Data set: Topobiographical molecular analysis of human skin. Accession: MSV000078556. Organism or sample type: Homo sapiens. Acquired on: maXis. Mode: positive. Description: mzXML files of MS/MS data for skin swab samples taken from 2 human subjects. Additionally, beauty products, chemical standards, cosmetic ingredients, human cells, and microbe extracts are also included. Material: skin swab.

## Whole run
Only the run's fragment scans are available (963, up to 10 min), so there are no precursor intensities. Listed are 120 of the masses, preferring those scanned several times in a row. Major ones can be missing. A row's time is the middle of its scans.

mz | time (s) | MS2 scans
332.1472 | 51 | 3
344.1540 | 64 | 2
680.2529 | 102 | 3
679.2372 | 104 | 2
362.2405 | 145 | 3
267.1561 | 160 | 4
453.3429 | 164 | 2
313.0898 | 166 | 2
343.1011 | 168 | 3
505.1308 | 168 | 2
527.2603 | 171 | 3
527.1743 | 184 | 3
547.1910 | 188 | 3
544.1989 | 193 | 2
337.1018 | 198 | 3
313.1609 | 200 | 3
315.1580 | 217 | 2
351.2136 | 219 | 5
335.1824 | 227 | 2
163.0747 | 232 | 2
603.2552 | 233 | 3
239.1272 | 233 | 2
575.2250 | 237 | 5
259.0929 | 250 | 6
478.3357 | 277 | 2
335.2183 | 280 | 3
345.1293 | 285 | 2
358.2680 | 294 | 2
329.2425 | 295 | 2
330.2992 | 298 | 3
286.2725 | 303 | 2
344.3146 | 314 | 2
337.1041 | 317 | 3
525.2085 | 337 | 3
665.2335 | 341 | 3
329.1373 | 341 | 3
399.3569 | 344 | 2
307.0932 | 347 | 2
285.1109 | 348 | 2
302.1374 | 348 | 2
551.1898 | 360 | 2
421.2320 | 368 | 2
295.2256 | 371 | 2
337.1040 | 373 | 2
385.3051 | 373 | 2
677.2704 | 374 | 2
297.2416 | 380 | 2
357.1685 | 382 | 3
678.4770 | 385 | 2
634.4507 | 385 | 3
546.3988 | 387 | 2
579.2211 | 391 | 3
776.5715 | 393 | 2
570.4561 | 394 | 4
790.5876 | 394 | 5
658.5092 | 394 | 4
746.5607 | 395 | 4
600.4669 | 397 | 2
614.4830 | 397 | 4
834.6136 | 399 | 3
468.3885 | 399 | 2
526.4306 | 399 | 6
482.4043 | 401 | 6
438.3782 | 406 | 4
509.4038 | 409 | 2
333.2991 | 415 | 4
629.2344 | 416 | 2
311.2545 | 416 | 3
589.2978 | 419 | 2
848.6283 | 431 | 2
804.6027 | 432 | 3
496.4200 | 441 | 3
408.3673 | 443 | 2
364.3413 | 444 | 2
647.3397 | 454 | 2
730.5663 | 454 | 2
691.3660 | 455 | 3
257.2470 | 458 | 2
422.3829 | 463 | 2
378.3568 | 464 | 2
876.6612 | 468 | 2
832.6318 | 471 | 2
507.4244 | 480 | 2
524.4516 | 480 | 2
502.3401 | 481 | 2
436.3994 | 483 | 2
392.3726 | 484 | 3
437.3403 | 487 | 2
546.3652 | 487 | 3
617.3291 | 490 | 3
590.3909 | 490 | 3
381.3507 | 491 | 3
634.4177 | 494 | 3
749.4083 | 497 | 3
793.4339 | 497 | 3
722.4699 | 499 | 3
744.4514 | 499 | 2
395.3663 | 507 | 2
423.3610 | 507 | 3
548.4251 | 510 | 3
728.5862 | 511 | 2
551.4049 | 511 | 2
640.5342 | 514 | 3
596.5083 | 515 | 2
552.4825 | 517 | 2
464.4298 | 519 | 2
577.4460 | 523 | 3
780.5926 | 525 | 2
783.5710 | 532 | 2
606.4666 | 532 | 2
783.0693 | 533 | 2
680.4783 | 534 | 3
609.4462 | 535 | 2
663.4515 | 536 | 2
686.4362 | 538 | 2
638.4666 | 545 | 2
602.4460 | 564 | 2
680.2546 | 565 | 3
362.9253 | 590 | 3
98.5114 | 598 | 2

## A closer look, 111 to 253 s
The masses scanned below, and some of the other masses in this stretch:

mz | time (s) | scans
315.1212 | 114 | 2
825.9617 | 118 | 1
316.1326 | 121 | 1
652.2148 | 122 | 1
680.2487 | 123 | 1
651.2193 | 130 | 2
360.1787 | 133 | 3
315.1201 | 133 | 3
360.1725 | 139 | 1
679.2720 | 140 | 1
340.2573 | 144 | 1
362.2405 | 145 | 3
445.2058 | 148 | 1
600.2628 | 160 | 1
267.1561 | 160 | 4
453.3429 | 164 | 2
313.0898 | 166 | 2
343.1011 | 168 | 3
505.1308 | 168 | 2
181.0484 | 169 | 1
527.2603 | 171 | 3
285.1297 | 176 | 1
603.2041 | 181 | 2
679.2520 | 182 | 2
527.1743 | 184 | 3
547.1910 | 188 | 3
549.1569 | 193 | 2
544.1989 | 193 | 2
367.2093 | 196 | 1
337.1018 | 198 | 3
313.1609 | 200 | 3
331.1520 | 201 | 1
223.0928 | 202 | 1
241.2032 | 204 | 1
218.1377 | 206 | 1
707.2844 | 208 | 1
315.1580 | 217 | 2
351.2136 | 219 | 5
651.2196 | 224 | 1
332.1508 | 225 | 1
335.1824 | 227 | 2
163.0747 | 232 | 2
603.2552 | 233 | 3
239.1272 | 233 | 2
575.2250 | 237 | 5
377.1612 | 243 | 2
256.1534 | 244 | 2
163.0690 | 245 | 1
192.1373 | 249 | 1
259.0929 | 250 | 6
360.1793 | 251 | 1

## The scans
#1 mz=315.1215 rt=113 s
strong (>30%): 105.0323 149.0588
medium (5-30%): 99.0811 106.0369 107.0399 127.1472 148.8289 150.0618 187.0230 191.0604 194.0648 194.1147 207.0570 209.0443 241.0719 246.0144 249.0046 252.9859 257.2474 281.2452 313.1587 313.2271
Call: Tentatively Diethylene glycol dibenzoate, O=C(OCCOCCOC(=O)c1ccccc1)c1ccccc1 (C18H18O5, [M+H]+). This scan alone may not settle the call. Estimated probability 0.59.
Peak assignments:
  99.0811 = C6H11O+
  105.0323 = C7H5O+
  149.0588 = C9H9O2+
  209.0443 = C10H9O5+
Ranked candidates for C18H18O5 [M+H]+:
  Diethylene glycol dibenzoate, O=C(OCCOCCOC(=O)c1ccccc1)c1ccccc1 0.59
  none of these 0.41

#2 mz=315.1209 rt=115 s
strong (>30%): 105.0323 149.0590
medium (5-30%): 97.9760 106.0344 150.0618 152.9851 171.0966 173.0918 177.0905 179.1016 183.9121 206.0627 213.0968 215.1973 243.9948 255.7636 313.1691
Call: Tentatively Diethylene glycol dibenzoate, O=C(OCCOCCOC(=O)c1ccccc1)c1ccccc1 (C18H18O5, [M+H]+). This scan alone may not settle the call. Estimated probability 0.70.
Peak assignments:
  105.0323 = C7H5O+
  149.0590 = C9H9O2+
  177.0905 = C11H13O2+
Ranked candidates for C18H18O5 [M+H]+:
  Diethylene glycol dibenzoate, O=C(OCCOCCOC(=O)c1ccccc1)c1ccccc1 0.70
  none of these 0.30

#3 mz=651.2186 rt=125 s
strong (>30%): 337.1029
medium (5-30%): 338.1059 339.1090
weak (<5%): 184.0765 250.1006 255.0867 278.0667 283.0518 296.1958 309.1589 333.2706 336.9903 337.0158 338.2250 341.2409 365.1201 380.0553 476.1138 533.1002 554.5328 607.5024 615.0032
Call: Tentative composition C36H36NaO10+. This scan alone may not settle the call. Estimated probability 0.81.

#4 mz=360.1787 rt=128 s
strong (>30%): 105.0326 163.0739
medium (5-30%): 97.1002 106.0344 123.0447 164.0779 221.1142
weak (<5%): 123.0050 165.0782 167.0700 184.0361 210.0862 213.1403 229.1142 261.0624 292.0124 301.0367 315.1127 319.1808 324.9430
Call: [M+NH4]+ of C20H22O5; probably Di(propylene glycol) dibenzoate, CC(COCC(C)OC(=O)c1ccccc1)OC(=O)c1ccccc1 or a near isomer. Estimated probability 0.80. Likely class: Benzene and substituted derivatives.
Peak assignments:
  97.1002 = C7H13+
  105.0326 = C7H5O+
  123.0447 = C7H7O2+
  163.0739 = C10H11O2+
  221.1142 = C13H17O3+
Ranked candidates for C20H22O5 [M+NH4]+:
  Di(propylene glycol) dibenzoate, CC(COCC(C)OC(=O)c1ccccc1)OC(=O)c1ccccc1 0.30
  2-(2-benzoyloxypropoxy)propyl benzoate, CC(COC(=O)c1ccccc1)OCC(C)OC(=O)c1ccccc1 0.14
  2-(1-benzoyloxypropan-2-yloxy)propyl benzoate, CC(COC(=O)c1ccccc1)OC(C)COC(=O)c1ccccc1 0.06
  3-(3-benzoyloxypropoxy)propyl benzoate, O=C(OCCCOCCCOC(=O)c1ccccc1)c1ccccc1 0.04
  none of these 0.46

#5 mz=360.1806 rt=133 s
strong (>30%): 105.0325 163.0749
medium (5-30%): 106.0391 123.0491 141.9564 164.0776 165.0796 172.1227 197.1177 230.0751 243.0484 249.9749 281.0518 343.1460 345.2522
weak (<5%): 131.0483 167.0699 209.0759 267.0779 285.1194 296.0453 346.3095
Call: [M+NH4]+ of C20H22O5; probably Di(propylene glycol) dibenzoate, CC(COCC(C)OC(=O)c1ccccc1)OC(=O)c1ccccc1 or a near isomer. Estimated probability 0.78.
Peak assignments:
  105.0325 = C7H5O+
  131.0483 = C9H7O+
  163.0749 = C10H11O2+
  167.0699 = C9H11O3+
  197.1177 = C11H17O3+
Ranked candidates for C20H22O5 [M+NH4]+:
  Di(propylene glycol) dibenzoate, CC(COCC(C)OC(=O)c1ccccc1)OC(=O)c1ccccc1 0.30
  2-(2-benzoyloxypropoxy)propyl benzoate, CC(COC(=O)c1ccccc1)OCC(C)OC(=O)c1ccccc1 0.14
  2-(1-benzoyloxypropan-2-yloxy)propyl benzoate, CC(COC(=O)c1ccccc1)OC(C)COC(=O)c1ccccc1 0.06
  3-(3-benzoyloxypropoxy)propyl benzoate, O=C(OCCCOCCCOC(=O)c1ccccc1)c1ccccc1 0.04
  none of these 0.46

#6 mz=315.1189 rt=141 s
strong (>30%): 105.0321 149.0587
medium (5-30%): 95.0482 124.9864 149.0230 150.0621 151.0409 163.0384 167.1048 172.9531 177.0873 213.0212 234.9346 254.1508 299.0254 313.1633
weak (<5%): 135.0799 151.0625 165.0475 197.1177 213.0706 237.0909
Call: Likely Diethylene glycol dibenzoate, O=C(OCCOCCOC(=O)c1ccccc1)c1ccccc1 (C18H18O5, [M+H]+). Estimated probability 0.82. Likely class: Benzene and substituted derivatives.
Peak assignments:
  95.0482 = C6H7O+
  105.0321 = C7H5O+ benzoyl
  135.0799 = C9H11O+
  149.0230 = C8H5O3+
  149.0587 = C9H9O2+
  163.0384 = C9H7O3+
  167.1048 = C10H15O2+
  213.0706 = C17H9+
  237.0909 = C16H13O2+ loss of C2H6O3
Ranked candidates for C18H18O5 [M+H]+:
  Diethylene glycol dibenzoate, O=C(OCCOCCOC(=O)c1ccccc1)c1ccccc1 0.82
  none of these 0.18

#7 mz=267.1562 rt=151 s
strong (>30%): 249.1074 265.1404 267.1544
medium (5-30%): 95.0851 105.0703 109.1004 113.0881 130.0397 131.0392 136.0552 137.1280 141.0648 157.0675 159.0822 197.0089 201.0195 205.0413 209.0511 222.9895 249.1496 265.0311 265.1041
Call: Tentative composition C15H23O4+. This scan alone may not settle the call.

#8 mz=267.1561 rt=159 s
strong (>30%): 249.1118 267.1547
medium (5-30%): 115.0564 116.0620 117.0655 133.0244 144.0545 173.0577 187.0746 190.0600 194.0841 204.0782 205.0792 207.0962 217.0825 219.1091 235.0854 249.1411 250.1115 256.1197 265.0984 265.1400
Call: Tentative composition C15H23O4+. This scan alone may not settle the call. Much of the strong signal is not assigned to this ion.

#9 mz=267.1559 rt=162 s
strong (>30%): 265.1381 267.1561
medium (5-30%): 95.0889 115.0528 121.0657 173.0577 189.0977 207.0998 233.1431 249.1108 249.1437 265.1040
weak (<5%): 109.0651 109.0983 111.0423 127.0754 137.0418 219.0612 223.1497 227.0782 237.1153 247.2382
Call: Tentative composition C15H23O4+. This scan alone may not settle the call.

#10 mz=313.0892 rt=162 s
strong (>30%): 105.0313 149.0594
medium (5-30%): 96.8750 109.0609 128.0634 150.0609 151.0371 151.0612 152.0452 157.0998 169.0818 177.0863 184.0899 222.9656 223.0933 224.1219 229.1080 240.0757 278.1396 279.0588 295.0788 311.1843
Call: Tentative composition C14H17O8+. This scan alone may not settle the call. Estimated probability 0.72.
Peak assignments:
  105.0313 = C7H5O+
  149.0594 = C9H9O2+
  151.0371 = C8H7O3+
  157.0998 = C12H13+
  223.0933 = C12H15O4+ loss of C2H2O4
  229.1080 = C11H17O5+ loss of C3O3
  295.0788 = C14H15O7+ loss of H2O

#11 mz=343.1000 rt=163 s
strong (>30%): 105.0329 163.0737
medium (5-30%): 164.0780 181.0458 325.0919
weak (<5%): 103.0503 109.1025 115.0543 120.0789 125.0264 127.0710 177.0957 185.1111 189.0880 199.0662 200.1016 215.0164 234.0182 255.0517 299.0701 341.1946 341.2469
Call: Ion C15H19O9+, likely [M+H-H2O]+ of C15H20O10; structure open. This scan alone may not settle the call. Estimated probability 0.75.
Peak assignments:
  105.0329 = C7H5O+
  163.0737 = C10H11O2+
  189.0880 = C12H13O2+
  325.0919 = C15H17O8+ loss of H2O
Ranked candidates for C15H20O10 [M+H-H2O]+:
  COc1cc(C(=O)OCC2OC(O)C(O)C(O)C2O)cc(OC)c1O 0.24
  Benzoic acid + 1O, 2MeO, O-Hex, COc1cc(C(=O)OC2OC(CO)C(O)C(O)C2O)cc(OC)c1O 0.07
  COc1cc(C(=O)OC2C(O)OC(CO)C(O)C2O)cc(OC)c1O 0.04
  COc1cc(C(=O)OC2C(O)C(O)OC(CO)C2O)cc(OC)c1O (in silico) 0.03
  none of these 0.62

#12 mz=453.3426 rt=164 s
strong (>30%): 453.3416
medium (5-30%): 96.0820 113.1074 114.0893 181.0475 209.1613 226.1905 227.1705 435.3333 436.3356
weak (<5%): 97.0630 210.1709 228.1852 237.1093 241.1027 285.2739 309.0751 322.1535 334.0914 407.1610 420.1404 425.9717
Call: Tentative composition C24H45N4O4+. Estimated probability 0.58.
Peak assignments:
  96.0820 = C6H10N+
  113.1074 = C6H13N2+
  181.0475 = C9H9O4+
  226.1905 = C12H24N3O+
  285.2739 = C18H37O2+
  435.3333 = C24H43N4O3+ loss of H2O
  453.3416 = C24H45N4O4+ (precursor)

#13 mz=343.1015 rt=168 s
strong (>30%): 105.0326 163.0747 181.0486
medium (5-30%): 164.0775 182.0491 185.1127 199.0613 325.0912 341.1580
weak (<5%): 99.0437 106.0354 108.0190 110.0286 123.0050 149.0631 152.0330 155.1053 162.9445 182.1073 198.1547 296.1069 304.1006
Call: Ion C15H19O9+, likely [M+H-H2O]+ of C15H20O10; structure open. This scan alone may not settle the call. Estimated probability 0.86.
Peak assignments:
  105.0326 = C7H5O+
  163.0747 = C10H11O2+
  181.0486 = C9H9O4+
  199.0613 = C9H11O5+
  325.0912 = C15H17O8+ loss of H2O
Ranked candidates for C15H20O10 [M+H-H2O]+:
  COc1cc(C(=O)OCC2OC(O)C(O)C(O)C2O)cc(OC)c1O 0.42
  Benzoic acid + 1O, 2MeO, O-Hex, COc1cc(C(=O)OC2OC(CO)C(O)C(O)C2O)cc(OC)c1O 0.08
  COc1cc(C(=O)OC2C(O)OC(CO)C(O)C2O)cc(OC)c1O 0.04
  COc1cc(C(=O)OCC(O)C(O)C(O)C(O)C=O)cc(OC)c1O (in silico) 0.03
  none of these 0.43

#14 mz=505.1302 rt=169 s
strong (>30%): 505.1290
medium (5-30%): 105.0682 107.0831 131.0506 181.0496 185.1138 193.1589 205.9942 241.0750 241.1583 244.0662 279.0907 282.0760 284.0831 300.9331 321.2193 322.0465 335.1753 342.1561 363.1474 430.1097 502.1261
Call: Tentative composition C22H26NaO12+. This ion alone may not settle the call.

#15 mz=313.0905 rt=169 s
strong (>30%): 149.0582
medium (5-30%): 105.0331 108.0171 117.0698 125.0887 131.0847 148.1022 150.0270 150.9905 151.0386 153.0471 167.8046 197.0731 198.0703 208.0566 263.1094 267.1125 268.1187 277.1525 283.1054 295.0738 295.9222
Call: Tentative composition C14H17O8+. This scan alone may not settle the call. Estimated probability 0.78.
Peak assignments:
  105.0331 = C7H5O+
  117.0698 = C9H9+
  131.0847 = C10H11+
  149.0582 = C9H9O2+
  151.0386 = C8H7O3+

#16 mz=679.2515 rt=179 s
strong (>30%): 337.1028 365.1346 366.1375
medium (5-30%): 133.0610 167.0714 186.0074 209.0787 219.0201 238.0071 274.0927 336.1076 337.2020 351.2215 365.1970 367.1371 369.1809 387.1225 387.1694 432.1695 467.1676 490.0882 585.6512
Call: Tentative composition C38H40NaO10+. This ion alone may not settle the call. Estimated probability 0.82.
Peak assignments:
  133.0610 = C7H10NaO+
  337.2020 = C19H29O5+
  365.1970 = C20H29O6+

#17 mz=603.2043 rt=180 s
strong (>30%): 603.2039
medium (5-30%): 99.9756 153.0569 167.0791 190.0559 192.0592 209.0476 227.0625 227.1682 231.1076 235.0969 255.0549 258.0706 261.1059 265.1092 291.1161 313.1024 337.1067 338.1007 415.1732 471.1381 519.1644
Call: Tentative composition C28H36NaO13+. This scan alone may not settle the call. Estimated probability 0.67.
Peak assignments:
  235.0969 = C13H15O4+
  261.1059 = C13H18NaO4+
  603.2039 = C28H36NaO13+ (precursor)

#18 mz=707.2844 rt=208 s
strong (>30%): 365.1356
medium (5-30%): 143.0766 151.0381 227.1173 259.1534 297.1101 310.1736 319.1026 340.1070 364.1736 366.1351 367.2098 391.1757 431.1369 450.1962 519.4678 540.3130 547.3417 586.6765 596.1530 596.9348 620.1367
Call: Tentative composition C40H44NaO10+. This ion alone may not settle the call. Estimated probability 0.59.
Peak assignments:
  151.0381 = C8H7O3+
  259.1534 = C13H23O5+
  319.1026 = C13H19O9+
  391.1757 = C21H27O7+

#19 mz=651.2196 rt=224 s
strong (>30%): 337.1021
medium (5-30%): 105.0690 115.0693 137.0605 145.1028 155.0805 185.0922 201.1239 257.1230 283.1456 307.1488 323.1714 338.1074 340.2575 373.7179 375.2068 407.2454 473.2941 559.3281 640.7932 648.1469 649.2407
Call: Tentatively Diethylene glycol dibenzoate, O=C(OCCOCCOC(=O)c1ccccc1)c1ccccc1 (C18H18O5, [2M+Na]+). This ion alone may not settle the call. Estimated probability 0.63.
Peak assignments:
  105.0690 = C8H9+
  137.0605 = C8H9O2+
  185.0922 = C11H14NaO+
  257.1230 = C9H21O8+

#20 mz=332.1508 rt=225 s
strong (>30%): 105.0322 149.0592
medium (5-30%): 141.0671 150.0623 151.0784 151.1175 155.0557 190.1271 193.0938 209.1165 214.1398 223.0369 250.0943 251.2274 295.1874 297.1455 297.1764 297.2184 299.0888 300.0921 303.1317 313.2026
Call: Comes out with scan 19, and together they fit one molecule, C18H18O5, as [2M+Na]+ there and [M+NH4]+ here. So this ion is probably C18H22NO5+.
Peak assignments:
  105.0322 = C7H5O+
  149.0592 = C9H9O2+
  209.1165 = C12H17O3+

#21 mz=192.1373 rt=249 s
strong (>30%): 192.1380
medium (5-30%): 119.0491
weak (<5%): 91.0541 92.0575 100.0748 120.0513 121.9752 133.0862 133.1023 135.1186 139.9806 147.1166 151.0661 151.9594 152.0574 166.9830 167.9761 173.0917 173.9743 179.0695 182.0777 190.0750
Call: The ion is C12H18NO+. Estimated probability 0.92.
Peak assignments:
  91.0541 = C7H7+
  100.0748 = C5H10NO+ loss of C7H8
  119.0491 = C8H7O+ loss of C4H11N
  133.1023 = C10H13+ loss of C2H5NO
  147.1166 = C11H15+ loss of CH3NO
  192.1380 = C12H18NO+ (precursor)

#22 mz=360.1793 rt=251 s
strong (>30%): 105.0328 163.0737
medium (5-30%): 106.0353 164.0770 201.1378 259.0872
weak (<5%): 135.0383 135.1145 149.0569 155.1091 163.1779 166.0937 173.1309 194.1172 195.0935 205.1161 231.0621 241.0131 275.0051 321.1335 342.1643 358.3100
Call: [M+NH4]+ of C20H22O5; probably Di(propylene glycol) dibenzoate, CC(COCC(C)OC(=O)c1ccccc1)OC(=O)c1ccccc1 or a near isomer. Estimated probability 0.79. Likely class: Benzene and substituted derivatives.
Peak assignments:
  105.0328 = C7H5O+
  163.0737 = C10H11O2+
  342.1643 = C20H24NO4+ loss of H2O
Ranked candidates for C20H22O5 [M+NH4]+:
  Di(propylene glycol) dibenzoate, CC(COCC(C)OC(=O)c1ccccc1)OC(=O)c1ccccc1 0.30
  2-(2-benzoyloxypropoxy)propyl benzoate, CC(COC(=O)c1ccccc1)OCC(C)OC(=O)c1ccccc1 0.14
  2-(1-benzoyloxypropan-2-yloxy)propyl benzoate, CC(COC(=O)c1ccccc1)OC(C)COC(=O)c1ccccc1 0.06
  3-(3-benzoyloxypropoxy)propyl benzoate, O=C(OCCCOCCCOC(=O)c1ccccc1)c1ccccc1 0.04
  none of these 0.46

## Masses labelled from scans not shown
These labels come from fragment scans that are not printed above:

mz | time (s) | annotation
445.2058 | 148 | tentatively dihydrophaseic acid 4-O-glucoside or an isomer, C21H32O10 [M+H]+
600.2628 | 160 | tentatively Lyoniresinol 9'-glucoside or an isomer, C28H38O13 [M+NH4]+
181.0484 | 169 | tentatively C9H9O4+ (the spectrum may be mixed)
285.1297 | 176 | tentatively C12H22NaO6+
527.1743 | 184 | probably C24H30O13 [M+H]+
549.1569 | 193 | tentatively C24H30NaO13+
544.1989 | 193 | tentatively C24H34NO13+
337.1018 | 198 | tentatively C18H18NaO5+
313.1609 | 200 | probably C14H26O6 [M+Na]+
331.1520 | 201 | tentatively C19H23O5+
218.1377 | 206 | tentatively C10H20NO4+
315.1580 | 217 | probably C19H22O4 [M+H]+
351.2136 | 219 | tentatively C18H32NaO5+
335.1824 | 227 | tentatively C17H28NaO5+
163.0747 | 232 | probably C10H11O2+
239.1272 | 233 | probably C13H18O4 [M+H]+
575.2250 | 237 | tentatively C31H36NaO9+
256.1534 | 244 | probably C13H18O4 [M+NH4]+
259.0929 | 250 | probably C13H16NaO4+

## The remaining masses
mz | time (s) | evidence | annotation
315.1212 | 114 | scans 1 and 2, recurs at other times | tentatively Diethylene glycol dibenzoate, C18H18O5 [M+H]+, usually a lab contaminant (perhaps background, or a peak's tail)
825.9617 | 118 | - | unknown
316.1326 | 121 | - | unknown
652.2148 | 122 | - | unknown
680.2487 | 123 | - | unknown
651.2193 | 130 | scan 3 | tentatively C36H36NaO10+
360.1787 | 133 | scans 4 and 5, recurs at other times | likely Di(propylene glycol) dibenzoate or an isomer, C20H22O5 [M+NH4]+, usually a lab contaminant (perhaps background, or a peak's tail)
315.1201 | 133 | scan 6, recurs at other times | likely Diethylene glycol dibenzoate, C18H18O5 [M+H]+, usually a lab contaminant (perhaps background, or a peak's tail)
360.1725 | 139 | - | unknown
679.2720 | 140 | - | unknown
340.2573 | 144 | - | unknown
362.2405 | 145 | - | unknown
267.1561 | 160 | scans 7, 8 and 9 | tentatively C15H23O4+
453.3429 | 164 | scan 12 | tentatively C24H45N4O4+
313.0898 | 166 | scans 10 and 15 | tentatively C14H17O8+
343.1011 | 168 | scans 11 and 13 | probably C15H20O10 [M+H-H2O]+
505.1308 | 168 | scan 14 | tentatively C22H26NaO12+
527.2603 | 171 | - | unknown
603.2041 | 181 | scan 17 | tentatively C28H36NaO13+
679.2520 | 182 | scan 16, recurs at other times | tentatively C38H40NaO10+ (perhaps background, or a peak's tail)
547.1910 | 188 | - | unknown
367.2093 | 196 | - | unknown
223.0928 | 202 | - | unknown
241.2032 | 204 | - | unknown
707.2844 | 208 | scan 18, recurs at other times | tentatively C40H44NaO10+ (perhaps background, or a peak's tail)
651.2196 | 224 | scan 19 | tentatively Diethylene glycol dibenzoate, C18H18O5 [2M+Na]+, usually a lab contaminant
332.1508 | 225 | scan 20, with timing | probably [M+NH4]+ of the molecule that gives 651.2196 (tentatively Diethylene glycol dibenzoate), usually a lab contaminant
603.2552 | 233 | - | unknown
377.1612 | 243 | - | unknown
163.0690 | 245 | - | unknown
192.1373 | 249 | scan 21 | C12H18NO+
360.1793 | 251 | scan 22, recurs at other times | likely Di(propylene glycol) dibenzoate or an isomer, C20H22O5 [M+NH4]+, usually a lab contaminant (perhaps background, or a peak's tail)

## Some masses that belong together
- At 224 s, 2 masses probably come from one molecule, tentatively Diethylene glycol dibenzoate (C18H18O5), usually a lab contaminant: 651.2196 [2M+Na]+ and 332.1508 [M+NH4]+.